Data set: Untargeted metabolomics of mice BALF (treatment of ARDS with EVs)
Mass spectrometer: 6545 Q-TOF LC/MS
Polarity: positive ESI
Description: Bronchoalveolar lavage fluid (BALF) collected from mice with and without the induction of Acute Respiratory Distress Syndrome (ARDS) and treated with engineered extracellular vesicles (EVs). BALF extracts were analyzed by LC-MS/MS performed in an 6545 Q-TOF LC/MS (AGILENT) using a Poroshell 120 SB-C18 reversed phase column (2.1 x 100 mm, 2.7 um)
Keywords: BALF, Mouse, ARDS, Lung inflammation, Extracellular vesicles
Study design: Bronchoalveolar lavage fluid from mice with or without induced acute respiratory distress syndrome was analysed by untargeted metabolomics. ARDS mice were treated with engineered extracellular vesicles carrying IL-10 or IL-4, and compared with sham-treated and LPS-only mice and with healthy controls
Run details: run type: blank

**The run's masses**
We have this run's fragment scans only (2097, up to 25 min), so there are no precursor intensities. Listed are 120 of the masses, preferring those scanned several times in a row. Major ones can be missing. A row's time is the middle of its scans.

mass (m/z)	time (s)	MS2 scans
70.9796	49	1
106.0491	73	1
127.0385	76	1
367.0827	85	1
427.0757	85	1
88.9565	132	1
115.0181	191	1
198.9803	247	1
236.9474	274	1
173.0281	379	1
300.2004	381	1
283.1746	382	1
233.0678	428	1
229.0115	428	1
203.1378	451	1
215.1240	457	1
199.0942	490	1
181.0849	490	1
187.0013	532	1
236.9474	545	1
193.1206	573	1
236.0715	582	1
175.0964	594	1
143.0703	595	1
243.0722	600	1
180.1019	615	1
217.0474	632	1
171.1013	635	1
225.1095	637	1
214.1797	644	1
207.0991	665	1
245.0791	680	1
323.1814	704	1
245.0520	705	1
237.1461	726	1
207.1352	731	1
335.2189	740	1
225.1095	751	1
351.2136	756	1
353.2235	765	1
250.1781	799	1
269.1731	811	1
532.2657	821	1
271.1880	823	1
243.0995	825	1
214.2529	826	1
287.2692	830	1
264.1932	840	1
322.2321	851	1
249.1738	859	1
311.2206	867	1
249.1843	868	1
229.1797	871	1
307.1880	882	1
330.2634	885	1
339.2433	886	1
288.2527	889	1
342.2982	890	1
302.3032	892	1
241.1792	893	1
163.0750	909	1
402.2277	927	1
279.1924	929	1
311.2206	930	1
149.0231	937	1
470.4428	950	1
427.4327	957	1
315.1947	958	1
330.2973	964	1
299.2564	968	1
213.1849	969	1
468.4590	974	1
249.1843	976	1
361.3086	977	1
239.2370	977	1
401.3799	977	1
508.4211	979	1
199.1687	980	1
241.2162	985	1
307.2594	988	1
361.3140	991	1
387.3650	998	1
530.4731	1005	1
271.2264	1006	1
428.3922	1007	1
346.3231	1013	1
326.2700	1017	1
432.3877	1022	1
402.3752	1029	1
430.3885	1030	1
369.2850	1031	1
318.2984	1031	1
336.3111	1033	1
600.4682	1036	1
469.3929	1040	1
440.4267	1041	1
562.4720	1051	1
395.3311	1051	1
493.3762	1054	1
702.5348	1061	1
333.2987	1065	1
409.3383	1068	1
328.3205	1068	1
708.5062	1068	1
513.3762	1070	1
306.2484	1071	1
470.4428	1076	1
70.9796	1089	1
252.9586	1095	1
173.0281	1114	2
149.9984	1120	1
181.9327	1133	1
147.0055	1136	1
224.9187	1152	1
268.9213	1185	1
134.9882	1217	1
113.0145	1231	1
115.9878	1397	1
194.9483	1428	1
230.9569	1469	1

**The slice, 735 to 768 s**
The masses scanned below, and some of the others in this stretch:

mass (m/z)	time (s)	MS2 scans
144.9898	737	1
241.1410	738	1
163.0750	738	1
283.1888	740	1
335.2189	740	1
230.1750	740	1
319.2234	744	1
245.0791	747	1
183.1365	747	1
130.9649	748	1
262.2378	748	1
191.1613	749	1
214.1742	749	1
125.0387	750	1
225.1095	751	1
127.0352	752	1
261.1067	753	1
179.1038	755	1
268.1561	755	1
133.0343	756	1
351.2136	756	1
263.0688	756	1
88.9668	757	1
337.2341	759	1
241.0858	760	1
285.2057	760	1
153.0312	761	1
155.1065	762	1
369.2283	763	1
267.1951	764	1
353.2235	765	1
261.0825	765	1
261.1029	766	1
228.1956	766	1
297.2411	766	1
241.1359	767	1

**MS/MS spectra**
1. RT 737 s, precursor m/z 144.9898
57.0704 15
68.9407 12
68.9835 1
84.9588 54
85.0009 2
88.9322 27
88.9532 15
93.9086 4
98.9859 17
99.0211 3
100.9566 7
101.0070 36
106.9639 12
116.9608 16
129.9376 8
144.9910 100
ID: Reads as inorganic or metal-containing ion. A better scan would help confirm this. Estimated probability 0.52.

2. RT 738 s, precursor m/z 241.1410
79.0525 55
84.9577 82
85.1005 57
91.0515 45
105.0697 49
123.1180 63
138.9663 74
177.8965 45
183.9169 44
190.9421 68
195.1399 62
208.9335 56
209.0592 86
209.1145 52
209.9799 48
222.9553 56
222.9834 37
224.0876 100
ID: Neutral losses: CH4O to 209.1145. Low-mass fragments fit 85.1005 C6H13+.

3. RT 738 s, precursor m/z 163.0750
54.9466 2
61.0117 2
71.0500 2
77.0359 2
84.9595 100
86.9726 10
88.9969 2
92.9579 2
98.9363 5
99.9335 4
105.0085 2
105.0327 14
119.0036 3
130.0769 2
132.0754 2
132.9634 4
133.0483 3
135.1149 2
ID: The ion is C10H11O2+. Some main peaks are unassigned, so the spectrum may be mixed.

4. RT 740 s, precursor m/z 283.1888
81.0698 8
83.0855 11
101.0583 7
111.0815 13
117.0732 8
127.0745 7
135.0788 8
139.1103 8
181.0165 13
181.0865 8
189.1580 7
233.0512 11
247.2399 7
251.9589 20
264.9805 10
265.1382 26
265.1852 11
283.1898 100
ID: Low-mass fragments fit 83.0855 C6H11+, 81.0698 C6H9+.

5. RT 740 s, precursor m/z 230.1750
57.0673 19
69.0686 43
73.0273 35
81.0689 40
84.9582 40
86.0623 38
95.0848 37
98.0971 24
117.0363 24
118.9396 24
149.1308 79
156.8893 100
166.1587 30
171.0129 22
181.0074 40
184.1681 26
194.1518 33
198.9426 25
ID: Best ion formula, uncertain: C12H24NO3+. Some main peaks are unassigned, so the spectrum may be mixed.

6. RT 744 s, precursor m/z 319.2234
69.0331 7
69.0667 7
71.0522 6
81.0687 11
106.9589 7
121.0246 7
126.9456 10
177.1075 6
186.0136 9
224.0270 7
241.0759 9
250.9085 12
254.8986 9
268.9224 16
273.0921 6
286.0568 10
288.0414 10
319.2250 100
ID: Not annotated.

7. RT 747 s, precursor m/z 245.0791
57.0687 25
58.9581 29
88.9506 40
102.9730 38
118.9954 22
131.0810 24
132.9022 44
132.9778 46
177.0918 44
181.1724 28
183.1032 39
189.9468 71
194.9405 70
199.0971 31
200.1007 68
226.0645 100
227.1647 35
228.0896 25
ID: Low-mass fragments fit 131.0810 C5H11N2O2+, 57.0687 C4H9+.

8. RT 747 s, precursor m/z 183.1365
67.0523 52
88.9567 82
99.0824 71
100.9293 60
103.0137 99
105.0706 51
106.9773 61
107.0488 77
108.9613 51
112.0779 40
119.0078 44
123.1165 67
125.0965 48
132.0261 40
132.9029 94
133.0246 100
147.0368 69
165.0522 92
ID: Not annotated.

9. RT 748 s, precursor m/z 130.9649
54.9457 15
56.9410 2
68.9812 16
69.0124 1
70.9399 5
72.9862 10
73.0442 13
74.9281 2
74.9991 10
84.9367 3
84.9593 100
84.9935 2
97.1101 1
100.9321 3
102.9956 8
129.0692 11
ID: Reads as inorganic or metal-containing ion. Estimated probability 0.80.

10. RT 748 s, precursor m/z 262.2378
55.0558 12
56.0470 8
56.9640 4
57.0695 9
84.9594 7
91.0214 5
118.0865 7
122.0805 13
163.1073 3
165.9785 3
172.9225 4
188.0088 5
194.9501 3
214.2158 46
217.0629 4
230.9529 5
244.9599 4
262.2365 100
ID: [M+H]+ of C14H31NO3; a weak lead is N,N-bis(2-hydroxyethyl)decan-1-amine oxide, CCCCCCCCCC[N+]([O-])(CCO)CCO or something close to it. A better scan would help confirm this. Estimated probability 0.58.
Assigned peaks: 57.0695 C4H9+; 118.0865 C5H12NO2+; 122.0805 C4H12NO3+; 214.2158 C13H28NO+ (loss of CH4O2); 262.2365 C14H32NO3+ precursor

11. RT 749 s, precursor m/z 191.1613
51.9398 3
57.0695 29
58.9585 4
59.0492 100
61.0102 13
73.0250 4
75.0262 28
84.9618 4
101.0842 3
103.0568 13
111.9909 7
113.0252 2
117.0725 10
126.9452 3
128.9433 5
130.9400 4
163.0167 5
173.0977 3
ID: No annotation.

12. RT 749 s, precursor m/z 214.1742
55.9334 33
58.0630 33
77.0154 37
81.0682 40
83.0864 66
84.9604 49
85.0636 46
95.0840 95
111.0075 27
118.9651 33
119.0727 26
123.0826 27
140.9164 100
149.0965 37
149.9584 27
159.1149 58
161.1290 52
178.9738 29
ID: Not annotated.

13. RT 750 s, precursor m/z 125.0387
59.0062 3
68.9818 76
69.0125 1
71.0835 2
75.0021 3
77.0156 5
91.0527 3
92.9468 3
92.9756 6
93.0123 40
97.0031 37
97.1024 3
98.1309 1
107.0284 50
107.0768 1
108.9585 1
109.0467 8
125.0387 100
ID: Reads as aluminium adduct ion (AlC2H10O4+). Estimated probability 0.79.

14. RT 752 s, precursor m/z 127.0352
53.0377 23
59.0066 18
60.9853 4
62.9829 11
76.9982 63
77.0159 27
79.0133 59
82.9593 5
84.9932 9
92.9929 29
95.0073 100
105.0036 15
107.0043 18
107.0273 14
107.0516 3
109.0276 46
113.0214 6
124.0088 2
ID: Reads as magnesium adduct ion (MgC3H7N2O2+). Estimated probability 0.71.

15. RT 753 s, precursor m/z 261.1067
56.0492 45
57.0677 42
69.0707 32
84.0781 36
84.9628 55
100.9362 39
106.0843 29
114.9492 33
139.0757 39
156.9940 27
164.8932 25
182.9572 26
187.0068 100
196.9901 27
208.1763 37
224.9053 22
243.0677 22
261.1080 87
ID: Low-mass fragments fit 69.0707 C5H9+, 56.0492 C3H6N+.

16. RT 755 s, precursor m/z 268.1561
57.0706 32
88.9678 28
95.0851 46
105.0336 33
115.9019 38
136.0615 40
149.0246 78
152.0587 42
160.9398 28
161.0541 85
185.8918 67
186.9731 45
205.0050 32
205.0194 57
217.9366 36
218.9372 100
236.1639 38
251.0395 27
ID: Low-mass fragments fit 57.0706 C4H9+.

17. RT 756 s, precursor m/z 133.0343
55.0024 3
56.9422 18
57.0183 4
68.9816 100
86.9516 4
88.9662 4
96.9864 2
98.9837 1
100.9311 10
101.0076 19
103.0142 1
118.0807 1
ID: Reads as magnesium adduct ion (MgC3H9O4+). Estimated probability 0.74.

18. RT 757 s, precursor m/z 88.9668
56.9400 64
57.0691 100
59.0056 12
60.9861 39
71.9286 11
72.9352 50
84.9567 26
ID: Reads as inorganic or metal-containing ion. Estimated probability 0.80.

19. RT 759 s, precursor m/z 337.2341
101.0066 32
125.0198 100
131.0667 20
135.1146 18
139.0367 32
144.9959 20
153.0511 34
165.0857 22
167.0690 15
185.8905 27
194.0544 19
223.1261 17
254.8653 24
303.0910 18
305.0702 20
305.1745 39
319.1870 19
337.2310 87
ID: Not annotated.

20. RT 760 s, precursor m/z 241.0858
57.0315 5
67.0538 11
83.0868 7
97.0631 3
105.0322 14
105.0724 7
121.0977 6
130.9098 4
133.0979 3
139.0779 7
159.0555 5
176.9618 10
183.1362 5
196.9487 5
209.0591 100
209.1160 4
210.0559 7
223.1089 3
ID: Best ion formula, uncertain: C15H13O3+. Estimated probability 0.60.
Assigned peaks: 67.0538 C5H7+; 209.0591 C14H9O2+ (loss of CH4O)
Possible structures for C15H12O3 [M+H]+ (probability): Methyl 2-benzoylbenzoate, COC(=O)c1ccccc1C(=O)c1ccccc1: 0.20; not listed: 0.80

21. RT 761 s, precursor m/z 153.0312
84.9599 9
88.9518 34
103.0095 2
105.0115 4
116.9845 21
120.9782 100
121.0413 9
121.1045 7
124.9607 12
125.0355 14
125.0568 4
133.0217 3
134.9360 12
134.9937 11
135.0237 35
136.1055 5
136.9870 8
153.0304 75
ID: Reads as inorganic or metal-containing ion. A better scan would help confirm this. Estimated probability 0.64.

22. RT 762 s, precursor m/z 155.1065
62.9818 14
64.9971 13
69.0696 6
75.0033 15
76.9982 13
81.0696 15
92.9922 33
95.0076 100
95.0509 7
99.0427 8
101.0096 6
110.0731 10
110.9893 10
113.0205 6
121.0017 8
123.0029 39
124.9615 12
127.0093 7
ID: Low-mass fragments fit 81.0696 C6H9+, 69.0696 C5H9+.

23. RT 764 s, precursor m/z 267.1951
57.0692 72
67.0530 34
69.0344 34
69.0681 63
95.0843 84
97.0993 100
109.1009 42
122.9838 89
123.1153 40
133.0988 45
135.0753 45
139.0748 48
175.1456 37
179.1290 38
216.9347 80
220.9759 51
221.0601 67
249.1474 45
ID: Best ion formula, uncertain: C16H27O3+. The call may need more than this one scan. Some main peaks are unassigned, so the spectrum may be mixed.

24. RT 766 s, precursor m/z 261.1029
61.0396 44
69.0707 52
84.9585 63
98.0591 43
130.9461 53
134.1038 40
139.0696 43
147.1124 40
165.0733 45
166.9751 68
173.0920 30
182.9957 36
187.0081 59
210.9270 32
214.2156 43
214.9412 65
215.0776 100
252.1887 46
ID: Low-mass fragments fit 147.1124 C6H15N2O2+, 69.0707 C5H9+.

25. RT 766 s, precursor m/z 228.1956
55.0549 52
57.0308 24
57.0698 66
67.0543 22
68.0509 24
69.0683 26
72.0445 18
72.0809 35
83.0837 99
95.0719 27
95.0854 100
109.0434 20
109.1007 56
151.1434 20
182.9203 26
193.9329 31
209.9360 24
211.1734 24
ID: The ion is C13H26NO2+.

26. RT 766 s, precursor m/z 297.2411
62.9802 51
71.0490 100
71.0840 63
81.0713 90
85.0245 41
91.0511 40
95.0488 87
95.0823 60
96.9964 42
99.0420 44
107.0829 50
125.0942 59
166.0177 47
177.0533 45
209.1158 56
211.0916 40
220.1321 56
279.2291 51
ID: Neutral losses: H2O to 279.2291. Low-mass fragments fit 81.0713 C6H9+. Formula candidates: C18H33O3+, score 0.23.

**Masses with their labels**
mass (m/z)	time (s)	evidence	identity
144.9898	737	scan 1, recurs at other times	probably an inorganic or metal-containing ion (perhaps background, or a peak's tail)
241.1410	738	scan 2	no label
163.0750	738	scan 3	probably C10H11O2+ (the spectrum may be mixed)
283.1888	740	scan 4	no label
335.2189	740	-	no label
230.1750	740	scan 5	tentatively C12H24NO3+ (the spectrum may be mixed)
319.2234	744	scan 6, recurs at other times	no label (perhaps background, or a peak's tail)
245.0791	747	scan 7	no label
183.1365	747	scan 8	no label
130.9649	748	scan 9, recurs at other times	probably an inorganic or metal-containing ion (perhaps background, or a peak's tail)
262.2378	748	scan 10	tentatively N,N-bis(2-hydroxyethyl)decan-1-amine oxide or an isomer, C14H31NO3 [M+H]+, usually a lab contaminant
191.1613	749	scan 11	no label
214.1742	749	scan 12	no label
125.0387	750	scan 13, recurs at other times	probably an aluminium adduct ion (perhaps background, or a peak's tail)
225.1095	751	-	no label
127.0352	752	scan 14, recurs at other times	probably a magnesium adduct ion (perhaps background, or a peak's tail)
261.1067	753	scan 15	no label
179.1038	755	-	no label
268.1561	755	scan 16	no label
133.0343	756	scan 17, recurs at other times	probably a magnesium adduct ion (perhaps background, or a peak's tail)
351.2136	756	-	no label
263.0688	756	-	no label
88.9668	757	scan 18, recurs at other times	probably an inorganic or metal-containing ion (perhaps background, or a peak's tail)
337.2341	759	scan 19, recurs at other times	no label (perhaps background, or a peak's tail)
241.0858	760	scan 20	tentatively C15H13O3+
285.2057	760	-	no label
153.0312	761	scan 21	probably an inorganic or metal-containing ion
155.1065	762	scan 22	no label
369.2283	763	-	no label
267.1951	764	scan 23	tentatively C16H27O3+ (the spectrum may be mixed)
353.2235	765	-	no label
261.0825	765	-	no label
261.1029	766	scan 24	no label
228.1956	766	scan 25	probably C13H26NO2+
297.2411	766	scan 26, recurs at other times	no label (perhaps background, or a peak's tail)
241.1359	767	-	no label